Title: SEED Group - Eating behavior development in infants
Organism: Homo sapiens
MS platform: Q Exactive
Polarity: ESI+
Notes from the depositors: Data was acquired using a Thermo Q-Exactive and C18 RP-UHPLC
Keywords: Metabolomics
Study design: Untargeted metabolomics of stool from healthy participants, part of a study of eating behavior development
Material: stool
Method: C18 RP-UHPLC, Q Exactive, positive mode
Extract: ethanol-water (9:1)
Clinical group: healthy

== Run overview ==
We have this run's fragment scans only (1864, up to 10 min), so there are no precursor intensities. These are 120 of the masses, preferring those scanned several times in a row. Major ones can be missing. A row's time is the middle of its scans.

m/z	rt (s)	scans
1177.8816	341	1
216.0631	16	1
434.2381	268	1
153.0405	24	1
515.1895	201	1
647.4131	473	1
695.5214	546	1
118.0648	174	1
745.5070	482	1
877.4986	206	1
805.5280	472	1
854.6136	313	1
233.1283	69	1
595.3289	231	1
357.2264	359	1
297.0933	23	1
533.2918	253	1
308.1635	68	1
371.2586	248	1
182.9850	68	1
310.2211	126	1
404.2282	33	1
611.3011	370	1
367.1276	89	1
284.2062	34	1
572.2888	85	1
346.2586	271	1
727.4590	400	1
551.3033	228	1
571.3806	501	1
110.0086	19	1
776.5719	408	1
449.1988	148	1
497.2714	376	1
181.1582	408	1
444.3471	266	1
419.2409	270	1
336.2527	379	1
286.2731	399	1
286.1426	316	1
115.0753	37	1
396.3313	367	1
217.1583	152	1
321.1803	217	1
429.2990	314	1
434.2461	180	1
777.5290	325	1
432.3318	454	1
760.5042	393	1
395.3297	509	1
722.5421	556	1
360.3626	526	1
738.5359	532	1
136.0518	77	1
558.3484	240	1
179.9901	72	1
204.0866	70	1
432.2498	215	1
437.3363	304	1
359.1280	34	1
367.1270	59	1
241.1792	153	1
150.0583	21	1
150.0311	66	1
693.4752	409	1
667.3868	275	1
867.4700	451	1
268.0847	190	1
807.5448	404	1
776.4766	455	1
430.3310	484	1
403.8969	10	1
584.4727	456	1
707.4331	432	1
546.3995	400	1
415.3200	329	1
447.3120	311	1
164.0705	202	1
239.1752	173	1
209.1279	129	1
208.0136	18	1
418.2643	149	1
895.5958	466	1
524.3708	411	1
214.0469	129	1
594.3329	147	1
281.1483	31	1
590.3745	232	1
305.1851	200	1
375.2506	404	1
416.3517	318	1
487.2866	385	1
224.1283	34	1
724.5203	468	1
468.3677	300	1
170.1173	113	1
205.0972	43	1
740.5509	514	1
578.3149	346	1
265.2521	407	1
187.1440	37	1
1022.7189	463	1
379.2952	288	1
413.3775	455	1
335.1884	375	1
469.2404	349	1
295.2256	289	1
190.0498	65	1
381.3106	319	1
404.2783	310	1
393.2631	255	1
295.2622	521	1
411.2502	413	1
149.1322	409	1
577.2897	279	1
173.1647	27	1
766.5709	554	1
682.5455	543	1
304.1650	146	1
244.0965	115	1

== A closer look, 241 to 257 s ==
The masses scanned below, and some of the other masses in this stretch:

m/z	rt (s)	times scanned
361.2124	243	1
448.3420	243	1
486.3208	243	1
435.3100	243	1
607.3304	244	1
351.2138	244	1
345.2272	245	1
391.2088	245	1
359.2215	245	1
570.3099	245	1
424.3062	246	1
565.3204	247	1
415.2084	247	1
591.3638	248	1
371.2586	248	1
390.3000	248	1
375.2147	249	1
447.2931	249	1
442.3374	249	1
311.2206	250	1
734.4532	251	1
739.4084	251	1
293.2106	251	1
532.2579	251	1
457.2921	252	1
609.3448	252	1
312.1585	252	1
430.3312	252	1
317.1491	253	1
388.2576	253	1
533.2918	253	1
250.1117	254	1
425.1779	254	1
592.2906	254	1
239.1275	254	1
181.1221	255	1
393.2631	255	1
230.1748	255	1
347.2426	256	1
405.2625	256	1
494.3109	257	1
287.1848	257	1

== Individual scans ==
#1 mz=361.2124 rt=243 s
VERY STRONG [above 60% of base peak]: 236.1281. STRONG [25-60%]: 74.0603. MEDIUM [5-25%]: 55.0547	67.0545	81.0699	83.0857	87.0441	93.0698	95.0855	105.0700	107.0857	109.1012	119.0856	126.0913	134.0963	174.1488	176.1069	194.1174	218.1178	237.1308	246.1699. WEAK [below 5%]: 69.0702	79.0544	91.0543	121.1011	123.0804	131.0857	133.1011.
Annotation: Ion formula probably C20H29N2O4+. Confidence 0.54.
Annotated peaks: 246.1699 = C12H24NO4+; 236.1281 = C13H18NO3+; 218.1178 = C13H16NO2+; 194.1174 = C11H16NO2+; 176.1069 = C11H14NO+; 174.1488 = C9H20NO2+; 134.0963 = C9H12N+; 133.1011 = C10H13+; 131.0857 = C10H11+; 126.0913 = C7H12NO+; 123.0804 = C8H11O+; 121.1011 = C9H13+; 119.0856 = C9H11+; 109.1012 = C8H13+; 107.0857 = C8H11+; 105.0700 = C8H9+; 95.0855 = C7H11+; 93.0698 = C7H9+; 91.0543 = C7H7+; 87.0441 = C4H7O2+; 83.0857 = C6H11+; 81.0699 = C6H9+; 79.0544 = C6H7+; 74.0603 = C3H8NO+; 69.0702 = C5H9+; 67.0545 = C5H7+; 55.0547 = C4H7+

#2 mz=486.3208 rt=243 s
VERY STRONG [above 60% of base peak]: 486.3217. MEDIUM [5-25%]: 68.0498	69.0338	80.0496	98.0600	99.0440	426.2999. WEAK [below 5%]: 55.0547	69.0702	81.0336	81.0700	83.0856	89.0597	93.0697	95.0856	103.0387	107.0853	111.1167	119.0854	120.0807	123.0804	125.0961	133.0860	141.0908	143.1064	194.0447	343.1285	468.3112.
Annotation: C29H44NO5+; most likely C29H43NO5 as [M+H]+. No structure assigned. Confidence 0.70.
Annotated peaks: 486.3217 = C29H44NO5+ precursor; 468.3112 = C29H42NO4+ loss of H2O; 426.2999 = C27H40NO3+ loss of C2H4O2; 194.0447 = C9H8NO4+; 143.1064 = C8H15O2+; 141.0908 = C8H13O2+; 125.0961 = C8H13O+; 123.0804 = C8H11O+; 120.0807 = C8H10N+; 119.0854 = C9H11+; 111.1167 = C8H15+; 107.0853 = C8H11+; 103.0387 = C4H7O3+; 99.0440 = C5H7O2+; 98.0600 = C5H8NO+; 95.0856 = C7H11+; 93.0697 = C7H9+; 83.0856 = C6H11+; 81.0700 = C6H9+; 81.0336 = C5H5O+; 80.0496 = C5H6N+; 69.0702 = C5H9+; 69.0338 = C4H5O+; 68.0498 = C4H6N+; 55.0547 = C4H7+

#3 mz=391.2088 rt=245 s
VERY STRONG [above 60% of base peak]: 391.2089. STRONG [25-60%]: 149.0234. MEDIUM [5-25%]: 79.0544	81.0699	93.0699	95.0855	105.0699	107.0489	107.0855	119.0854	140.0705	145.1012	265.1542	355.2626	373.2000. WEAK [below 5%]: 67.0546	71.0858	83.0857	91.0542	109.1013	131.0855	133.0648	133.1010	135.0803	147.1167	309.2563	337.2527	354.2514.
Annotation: Ion formula probably C20H32NaO6+. Confidence 0.80.
Annotated peaks: 391.2089 = C20H32NaO6+ precursor; 373.2000 = C20H30NaO5+ loss of H2O; 149.0234 = C8H5O3+; 147.1167 = C11H15+; 145.1012 = C11H13+; 135.0803 = C9H11O+; 133.1010 = C10H13+; 133.0648 = C9H9O+; 131.0855 = C10H11+; 119.0854 = C9H11+; 109.1013 = C8H13+; 107.0855 = C8H11+; 107.0489 = C7H7O+; 105.0699 = C8H9+; 95.0855 = C7H11+; 93.0699 = C7H9+; 91.0542 = C7H7+; 83.0857 = C6H11+; 81.0699 = C6H9+; 79.0544 = C6H7+; 71.0858 = C5H11+; 67.0546 = C5H7+

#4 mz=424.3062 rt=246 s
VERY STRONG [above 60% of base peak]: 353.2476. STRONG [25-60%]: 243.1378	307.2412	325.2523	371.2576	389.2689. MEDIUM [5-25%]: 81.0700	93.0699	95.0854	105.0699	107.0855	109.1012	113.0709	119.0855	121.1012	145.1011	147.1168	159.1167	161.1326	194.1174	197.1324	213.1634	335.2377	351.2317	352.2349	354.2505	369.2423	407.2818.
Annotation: [M+NH4]+ of C24H38O5, probably 3-alpha-7-beta-12-keto, CC(CCC(=O)O)C1CCC2C3C(O)CC4CC(O)CCC4(C)C3CC(=O)C12C. Confidence 0.79. Likely class: Steroids and steroid derivatives.
Ranked candidates for C24H38O5 [M+NH4]+: 3-alpha-7-beta-12-keto, CC(CCC(=O)O)C1CCC2C3C(O)CC4CC(O)CCC4(C)C3CC(=O)C12C 79%; CC(CCC(=O)O)C1CCC2C3CCC4CC(O)CCC4(C)C3C(O)C(=O)C12C 4%; something else 17%
Annotated peaks: 389.2689 = C24H37O4+ loss of H2O + NH3; 371.2576 = C24H35O3+ loss of 2 H2O + NH3; 353.2476 = C24H33O2+; 335.2377 = C24H31O+; 325.2523 = C23H33O+; 307.2412 = C23H31+; 213.1634 = C16H21+; 197.1324 = C15H17+; 194.1174 = C11H16NO2+; 161.1326 = C12H17+; 159.1167 = C12H15+; 147.1168 = C11H15+; 145.1011 = C11H13+; 121.1012 = C9H13+; 119.0855 = C9H11+; 109.1012 = C8H13+; 107.0855 = C8H11+; 105.0699 = C8H9+; 95.0854 = C7H11+; 93.0699 = C7H9+; 81.0700 = C6H9+

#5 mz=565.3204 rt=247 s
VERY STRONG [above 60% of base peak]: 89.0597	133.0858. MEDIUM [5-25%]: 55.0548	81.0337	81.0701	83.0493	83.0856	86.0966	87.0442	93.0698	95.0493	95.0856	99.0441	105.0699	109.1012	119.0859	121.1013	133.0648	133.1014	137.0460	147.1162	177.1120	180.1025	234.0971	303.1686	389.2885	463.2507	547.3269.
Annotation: Neutral losses: C6H8O6 to 389.2885. Fragments with one fitting formula: 147.1162 C11H15+, 133.1014 C10H13+, 133.0858 C6H13O3+, 121.1013 C9H13+, 119.0859 C9H11+, 109.1012 C8H13+, 105.0699 C8H9+, 99.0441 C5H7O2+, 95.0856 C7H11+, 95.0493 C6H7O+, 93.0698 C7H9+, 89.0597 C4H9O2+, 87.0442 C4H7O2+, 86.0966 C5H12N+, 83.0856 C6H11+, 83.0493 C5H7O+, 81.0701 C6H9+, 81.0337 C5H5O+, 55.0548 C4H7+.

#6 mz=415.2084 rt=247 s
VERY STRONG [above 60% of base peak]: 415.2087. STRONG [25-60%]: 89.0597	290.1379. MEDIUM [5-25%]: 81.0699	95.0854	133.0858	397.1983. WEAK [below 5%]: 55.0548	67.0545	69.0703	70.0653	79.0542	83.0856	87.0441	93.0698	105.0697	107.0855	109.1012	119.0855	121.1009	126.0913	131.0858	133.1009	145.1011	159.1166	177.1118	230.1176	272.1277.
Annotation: Ion formula probably C22H32NaO6+. Confidence 0.76.
Annotated peaks: 415.2087 = C22H32NaO6+ precursor; 397.1983 = C22H30NaO5+ loss of H2O; 159.1166 = C12H15+; 145.1011 = C11H13+; 133.1009 = C10H13+; 131.0858 = C10H11+; 121.1009 = C9H13+; 119.0855 = C9H11+; 109.1012 = C8H13+; 107.0855 = C8H11+; 105.0697 = C8H9+; 95.0854 = C7H11+; 93.0698 = C7H9+; 87.0441 = C4H7O2+; 83.0856 = C6H11+; 81.0699 = C6H9+; 79.0542 = C6H7+; 69.0703 = C5H9+; 67.0545 = C5H7+; 55.0548 = C4H7+

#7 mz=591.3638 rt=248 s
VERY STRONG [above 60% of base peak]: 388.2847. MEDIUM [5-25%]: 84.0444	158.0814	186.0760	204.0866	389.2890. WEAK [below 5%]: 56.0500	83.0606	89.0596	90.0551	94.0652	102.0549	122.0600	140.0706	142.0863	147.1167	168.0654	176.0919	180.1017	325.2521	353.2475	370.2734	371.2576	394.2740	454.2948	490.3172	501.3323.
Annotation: Candidate ion formulas, none certain: C32H51N2O8+ 0.23. Neutral losses: C8H13NO5 to 388.2847. Fragments with one fitting formula: 158.0814 C7H12NO3+, 84.0444 C4H6NO+.

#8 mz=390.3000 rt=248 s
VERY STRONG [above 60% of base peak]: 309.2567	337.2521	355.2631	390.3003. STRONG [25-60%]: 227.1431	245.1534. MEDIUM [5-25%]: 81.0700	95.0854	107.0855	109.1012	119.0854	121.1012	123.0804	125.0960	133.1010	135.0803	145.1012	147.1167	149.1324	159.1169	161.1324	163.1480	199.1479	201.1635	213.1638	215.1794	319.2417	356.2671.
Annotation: Ion formula probably C24H40NO3+. Confidence 0.80. Likely class: Steroids and steroid derivatives.
Annotated peaks: 390.3003 = C24H40NO3+ precursor; 355.2631 = C24H35O2+ loss of H2O + NH3; 337.2521 = C24H33O+ loss of 2 H2O + NH3; 319.2417 = C24H31+; 309.2567 = C23H33+; 245.1534 = C16H21O2+; 215.1794 = C16H23+; 213.1638 = C16H21+; 201.1635 = C15H21+; 199.1479 = C15H19+; 163.1480 = C12H19+; 161.1324 = C12H17+; 159.1169 = C12H15+; 149.1324 = C11H17+; 147.1167 = C11H15+; 145.1012 = C11H13+; 135.0803 = C9H11O+; 133.1010 = C10H13+; 125.0960 = C8H13O+; 123.0804 = C8H11O+; 121.1012 = C9H13+; 119.0854 = C9H11+; 109.1012 = C8H13+; 107.0855 = C8H11+; 95.0854 = C7H11+; 81.0700 = C6H9+

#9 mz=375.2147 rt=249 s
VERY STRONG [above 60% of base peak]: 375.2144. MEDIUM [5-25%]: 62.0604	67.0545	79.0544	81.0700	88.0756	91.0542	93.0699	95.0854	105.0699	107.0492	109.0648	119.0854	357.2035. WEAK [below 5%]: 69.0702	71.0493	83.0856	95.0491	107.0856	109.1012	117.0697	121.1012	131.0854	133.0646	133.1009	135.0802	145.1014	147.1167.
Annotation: Ion formula probably C20H32NaO5+. This scan alone may not settle the call. Confidence 0.85.
Ranked candidates for C20H32O5 [M+Na]+: PGI2, CCCCCC(O)C=CC1C(O)CC2OC(=CCCCC(=O)O)CC21 26%; Thromboxane A2, CCCCCC(O)C=CC1OC2CC(O2)C1CC=CCCCC(=O)O 6%; Levuglandin D2, CCCCCC(O)C=CC(C(C)=O)C(C=O)CC=CCCCC(=O)O 3%; something else 65%
Annotated peaks: 375.2144 = C20H32NaO5+ precursor; 357.2035 = C20H30NaO4+ loss of H2O; 147.1167 = C11H15+; 145.1014 = C11H13+; 135.0802 = C9H11O+; 133.1009 = C10H13+; 133.0646 = C9H9O+; 131.0854 = C10H11+; 121.1012 = C9H13+; 119.0854 = C9H11+; 117.0697 = C9H9+; 109.1012 = C8H13+; 109.0648 = C7H9O+; 107.0856 = C8H11+; 107.0492 = C7H7O+; 105.0699 = C8H9+; 95.0854 = C7H11+; 95.0491 = C6H7O+; 93.0699 = C7H9+; 91.0542 = C7H7+; 83.0856 = C6H11+; 81.0700 = C6H9+; 79.0544 = C6H7+; 71.0493 = C4H7O+; 69.0702 = C5H9+; 67.0545 = C5H7+

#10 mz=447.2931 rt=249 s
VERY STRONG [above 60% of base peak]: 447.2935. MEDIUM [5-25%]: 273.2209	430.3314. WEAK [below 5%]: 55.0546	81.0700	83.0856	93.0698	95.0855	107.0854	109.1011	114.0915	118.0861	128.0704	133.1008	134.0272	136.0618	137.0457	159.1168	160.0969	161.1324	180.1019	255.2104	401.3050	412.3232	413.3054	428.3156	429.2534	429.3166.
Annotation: The ion is C21H44NaO8+. This ion alone may not settle the call.

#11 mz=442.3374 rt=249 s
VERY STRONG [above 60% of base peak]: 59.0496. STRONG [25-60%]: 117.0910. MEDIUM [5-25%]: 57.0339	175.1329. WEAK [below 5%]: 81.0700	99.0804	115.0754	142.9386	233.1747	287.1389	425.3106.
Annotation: [M+NH4]+ of C21H44O8, probably PPG (7), CC(O)COC(C)COC(C)COC(C)COC(C)COC(C)COC(C)CO. Confidence 0.84. Likely class: Organooxygen compounds.
Ranked candidates for C21H44O8 [M+NH4]+: PPG (7), CC(O)COC(C)COC(C)COC(C)COC(C)COC(C)COC(C)CO 84%; CC(O)COCC(C)OCC(C)OCC(C)OCC(C)OCC(C)OCC(C)O 3%; something else 13%
Annotated peaks: 233.1747 = C12H25O4+; 175.1329 = C9H19O3+; 117.0910 = C6H13O2+; 99.0804 = C6H11O+; 59.0496 = C3H7O+; 57.0339 = C3H5O+

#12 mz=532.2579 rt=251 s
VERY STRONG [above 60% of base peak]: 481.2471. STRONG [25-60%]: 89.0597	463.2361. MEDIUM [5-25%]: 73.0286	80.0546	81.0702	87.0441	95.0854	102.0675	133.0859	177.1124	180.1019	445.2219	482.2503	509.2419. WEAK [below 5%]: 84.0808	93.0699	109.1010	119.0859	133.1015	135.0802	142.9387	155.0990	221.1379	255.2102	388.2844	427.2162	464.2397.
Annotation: Ion formula probably C27H40NaO9+. What was isolated is the M+1 isotope of that ion.

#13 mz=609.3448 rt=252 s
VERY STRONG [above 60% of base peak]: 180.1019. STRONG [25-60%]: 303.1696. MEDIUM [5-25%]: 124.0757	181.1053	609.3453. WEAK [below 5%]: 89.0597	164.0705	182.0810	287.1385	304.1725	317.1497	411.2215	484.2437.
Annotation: The ion is C27H54NaO13+. This ion alone may not settle the call. Some main peaks are unassigned, so the spectrum may be mixed.

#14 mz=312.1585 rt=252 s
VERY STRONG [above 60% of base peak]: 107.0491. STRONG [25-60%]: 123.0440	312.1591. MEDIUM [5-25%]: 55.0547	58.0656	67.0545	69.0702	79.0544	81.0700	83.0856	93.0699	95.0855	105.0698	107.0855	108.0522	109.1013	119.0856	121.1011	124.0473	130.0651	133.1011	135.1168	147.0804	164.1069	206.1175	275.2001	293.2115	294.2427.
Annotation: Ion formula probably C19H22NO3+. The call may need more than this one scan. Confidence 0.74.
Annotated peaks: 312.1591 = C19H22NO3+ precursor; 206.1175 = C12H16NO2+; 164.1069 = C10H14NO+; 147.0804 = C10H11O+; 135.1168 = C10H15+; 133.1011 = C10H13+; 130.0651 = C9H8N+; 123.0440 = C7H7O2+; 121.1011 = C9H13+; 119.0856 = C9H11+; 109.1013 = C8H13+; 107.0855 = C8H11+; 107.0491 = C7H7O+; 105.0698 = C8H9+; 95.0855 = C7H11+; 93.0699 = C7H9+; 83.0856 = C6H11+; 81.0700 = C6H9+; 79.0544 = C6H7+; 69.0702 = C5H9+; 67.0545 = C5H7+; 58.0656 = C3H8N+; 55.0547 = C4H7+

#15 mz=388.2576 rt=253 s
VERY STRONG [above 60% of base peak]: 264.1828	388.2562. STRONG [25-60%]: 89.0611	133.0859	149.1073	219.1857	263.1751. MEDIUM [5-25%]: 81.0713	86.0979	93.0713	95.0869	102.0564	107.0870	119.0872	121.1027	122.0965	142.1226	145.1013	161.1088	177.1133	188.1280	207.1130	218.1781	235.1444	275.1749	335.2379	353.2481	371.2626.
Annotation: Fragments with one fitting formula: 149.1073 C9H13N2+, 145.1013 C11H13+, 142.1226 C8H16NO+, 133.0859 C6H13O3+, 122.0965 C8H12N+.

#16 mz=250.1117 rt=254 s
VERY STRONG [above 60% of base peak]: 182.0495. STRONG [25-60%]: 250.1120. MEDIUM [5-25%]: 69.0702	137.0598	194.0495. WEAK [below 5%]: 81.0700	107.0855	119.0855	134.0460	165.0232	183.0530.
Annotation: Tentatively N-(3-methylbut-2-enyl)-2-methylsulfanyl-7H-purin-6-amine, CSc1nc(NCC=C(C)C)c2[nH]cnc2n1 (C11H15N5S, [M+H]+). Confidence 0.60.
Ranked candidates for C11H15N5S [M+H]+: N-(3-methylbut-2-enyl)-2-methylsulfanyl-7H-purin-6-amine, CSc1nc(NCC=C(C)C)c2[nH]cnc2n1 60%; something else 40%
Annotated peaks: 250.1120 = C11H16N5S+ precursor; 194.0495 = C7H8N5S+ loss of C4H8; 182.0495 = C6H8N5S+ loss of C5H8; 134.0460 = C5H4N5+; 69.0702 = C5H9+

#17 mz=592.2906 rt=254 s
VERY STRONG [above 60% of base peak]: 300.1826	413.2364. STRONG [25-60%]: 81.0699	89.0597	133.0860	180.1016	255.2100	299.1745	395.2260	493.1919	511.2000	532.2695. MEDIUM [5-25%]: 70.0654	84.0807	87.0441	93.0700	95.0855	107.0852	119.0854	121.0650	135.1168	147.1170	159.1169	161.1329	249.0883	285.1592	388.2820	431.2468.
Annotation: C29H47NNaO8S+; most likely C29H47NO8S as [M+Na]+. No structure assigned. This scan alone may not settle the call. Confidence 0.78.
Annotated peaks: 532.2695 = C27H43NNaO6S+ loss of C2H4O2; 431.2468 = C22H39O6S+; 413.2364 = C22H37O5S+; 395.2260 = C22H35O4S+; 388.2820 = C22H39NNaO3+; 255.2100 = C19H27+; 180.1016 = C10H14NO2+; 161.1329 = C12H17+; 159.1169 = C12H15+; 147.1170 = C11H15+; 135.1168 = C10H15+; 121.0650 = C8H9O+; 119.0854 = C9H11+; 107.0852 = C8H11+; 95.0855 = C7H11+; 93.0700 = C7H9+; 87.0441 = C4H7O2+; 84.0807 = C5H10N+; 81.0699 = C6H9+; 70.0654 = C4H8N+

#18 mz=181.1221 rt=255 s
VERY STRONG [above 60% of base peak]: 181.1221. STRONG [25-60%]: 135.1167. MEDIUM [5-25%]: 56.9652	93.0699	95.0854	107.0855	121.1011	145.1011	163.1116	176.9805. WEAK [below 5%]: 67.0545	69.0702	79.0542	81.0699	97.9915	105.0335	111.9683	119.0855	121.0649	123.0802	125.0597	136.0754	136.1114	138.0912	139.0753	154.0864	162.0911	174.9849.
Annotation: [M+H]+ of C11H16O2; probably Dihydroactinidiolide, CC1(C)CCCC2(C)OC(=O)C=C12 or a near isomer. Confidence 0.75. Likely class: Benzofurans.
Ranked candidates for C11H16O2 [M+H]+: Dihydroactinidiolide, CC1(C)CCCC2(C)OC(=O)C=C12 40%; something else 60%
Annotated peaks: 181.1221 = C11H17O2+ precursor; 163.1116 = C11H15O+ loss of H2O; 145.1011 = C11H13+ loss of 2 H2O; 139.0753 = C8H11O2+ loss of C3H6; 135.1167 = C10H15+ loss of CH2O2; 125.0597 = C7H9O2+ loss of C4H8; 123.0802 = C8H11O+ loss of C3H6O; 121.1011 = C9H13+ loss of C2H4O2; 121.0649 = C8H9O+ loss of C3H8O; 119.0855 = C9H11+ loss of C2H6O2; 107.0855 = C8H11+ loss of C3H6O2; 95.0854 = C7H11+ loss of C4H6O2; 93.0699 = C7H9+ loss of C4H8O2; 81.0699 = C6H9+; 79.0542 = C6H7+; 69.0702 = C5H9+; 67.0545 = C5H7+

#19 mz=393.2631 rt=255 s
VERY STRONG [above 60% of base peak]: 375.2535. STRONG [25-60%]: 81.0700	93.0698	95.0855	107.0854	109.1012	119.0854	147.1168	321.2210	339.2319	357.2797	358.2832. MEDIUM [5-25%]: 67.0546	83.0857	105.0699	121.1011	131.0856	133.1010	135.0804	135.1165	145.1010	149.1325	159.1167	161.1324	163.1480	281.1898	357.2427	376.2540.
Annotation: C23H37O5+; most likely C23H36O5 as [M+H]+. No structure assigned. Confidence 0.78.
Annotated peaks: 375.2535 = C23H35O4+ loss of H2O; 357.2427 = C23H33O3+ loss of 2 H2O; 339.2319 = C23H31O2+ loss of 3 H2O; 321.2210 = C23H29O+; 281.1898 = C20H25O+; 163.1480 = C12H19+; 161.1324 = C12H17+; 159.1167 = C12H15+; 149.1325 = C11H17+; 147.1168 = C11H15+; 145.1010 = C11H13+; 135.1165 = C10H15+; 135.0804 = C9H11O+; 133.1010 = C10H13+; 131.0856 = C10H11+; 121.1011 = C9H13+; 119.0854 = C9H11+; 109.1012 = C8H13+; 107.0854 = C8H11+; 105.0699 = C8H9+; 95.0855 = C7H11+; 93.0698 = C7H9+; 83.0857 = C6H11+; 81.0700 = C6H9+; 67.0546 = C5H7+

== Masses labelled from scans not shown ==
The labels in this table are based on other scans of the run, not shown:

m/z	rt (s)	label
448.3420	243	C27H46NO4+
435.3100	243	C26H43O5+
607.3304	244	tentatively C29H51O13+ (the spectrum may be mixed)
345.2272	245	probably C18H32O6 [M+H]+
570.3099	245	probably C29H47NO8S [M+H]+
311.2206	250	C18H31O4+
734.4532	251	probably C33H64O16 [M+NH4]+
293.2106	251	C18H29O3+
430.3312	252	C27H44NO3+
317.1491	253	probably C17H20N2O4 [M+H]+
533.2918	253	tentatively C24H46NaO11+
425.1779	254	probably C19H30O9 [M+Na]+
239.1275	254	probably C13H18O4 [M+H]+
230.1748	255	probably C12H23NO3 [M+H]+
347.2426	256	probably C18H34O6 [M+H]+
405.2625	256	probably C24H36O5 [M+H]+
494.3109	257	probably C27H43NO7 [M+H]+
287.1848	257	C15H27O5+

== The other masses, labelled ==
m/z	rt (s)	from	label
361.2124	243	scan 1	tentatively C20H29N2O4+
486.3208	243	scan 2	probably C29H43NO5 [M+H]+
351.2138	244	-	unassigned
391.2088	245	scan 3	tentatively C20H32NaO6+
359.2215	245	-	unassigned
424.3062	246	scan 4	likely 3-alpha-7-beta-12-keto, C24H38O5 [M+NH4]+
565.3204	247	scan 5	unassigned
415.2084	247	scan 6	tentatively C22H32NaO6+
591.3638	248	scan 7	unassigned
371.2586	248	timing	probably [M+H-2H2O]+ of the molecule that gives 424.3062 (likely 3-alpha-7-beta-12-keto)
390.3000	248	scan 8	tentatively C24H40NO3+
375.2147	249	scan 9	tentatively C20H32NaO5+
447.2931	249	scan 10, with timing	probably [M+Na]+ of the molecule that gives 442.3374 (likely PPG (7)), usually a lab contaminant
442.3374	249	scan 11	likely PPG (7), C21H44O8 [M+NH4]+, usually a lab contaminant
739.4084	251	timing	probably [M+Na]+ of the molecule that gives 734.4532 (C33H64O16)
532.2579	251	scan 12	perhaps an isotope peak of C27H40NaO9+
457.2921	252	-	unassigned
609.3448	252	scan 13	probably C27H54NaO13+ (the spectrum may be mixed)
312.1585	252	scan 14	tentatively C19H22NO3+
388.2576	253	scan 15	unassigned
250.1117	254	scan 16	tentatively N-(3-methylbut-2-enyl)-2-methylsulfanyl-7H-purin-6-amine, C11H15N5S [M+H]+
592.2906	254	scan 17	probably C29H47NO8S [M+Na]+
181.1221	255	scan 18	likely Dihydroactinidiolide or an isomer, C11H16O2 [M+H]+
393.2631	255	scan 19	probably C23H36O5 [M+H]+

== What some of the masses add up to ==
- At 246 s, 2 masses probably come from one molecule, likely 3-alpha-7-beta-12-keto (C24H38O5): 424.3062 [M+NH4]+ and 371.2586 [M+H-2H2O]+.
- At 249 s, 2 masses probably come from one molecule, likely PPG (7) (C21H44O8), usually a lab contaminant: 442.3374 [M+NH4]+ and 447.2931 [M+Na]+.
- At 251 s, 2 masses probably come from one molecule, C33H64O16: 734.4532 [M+NH4]+ and 739.4084 [M+Na]+.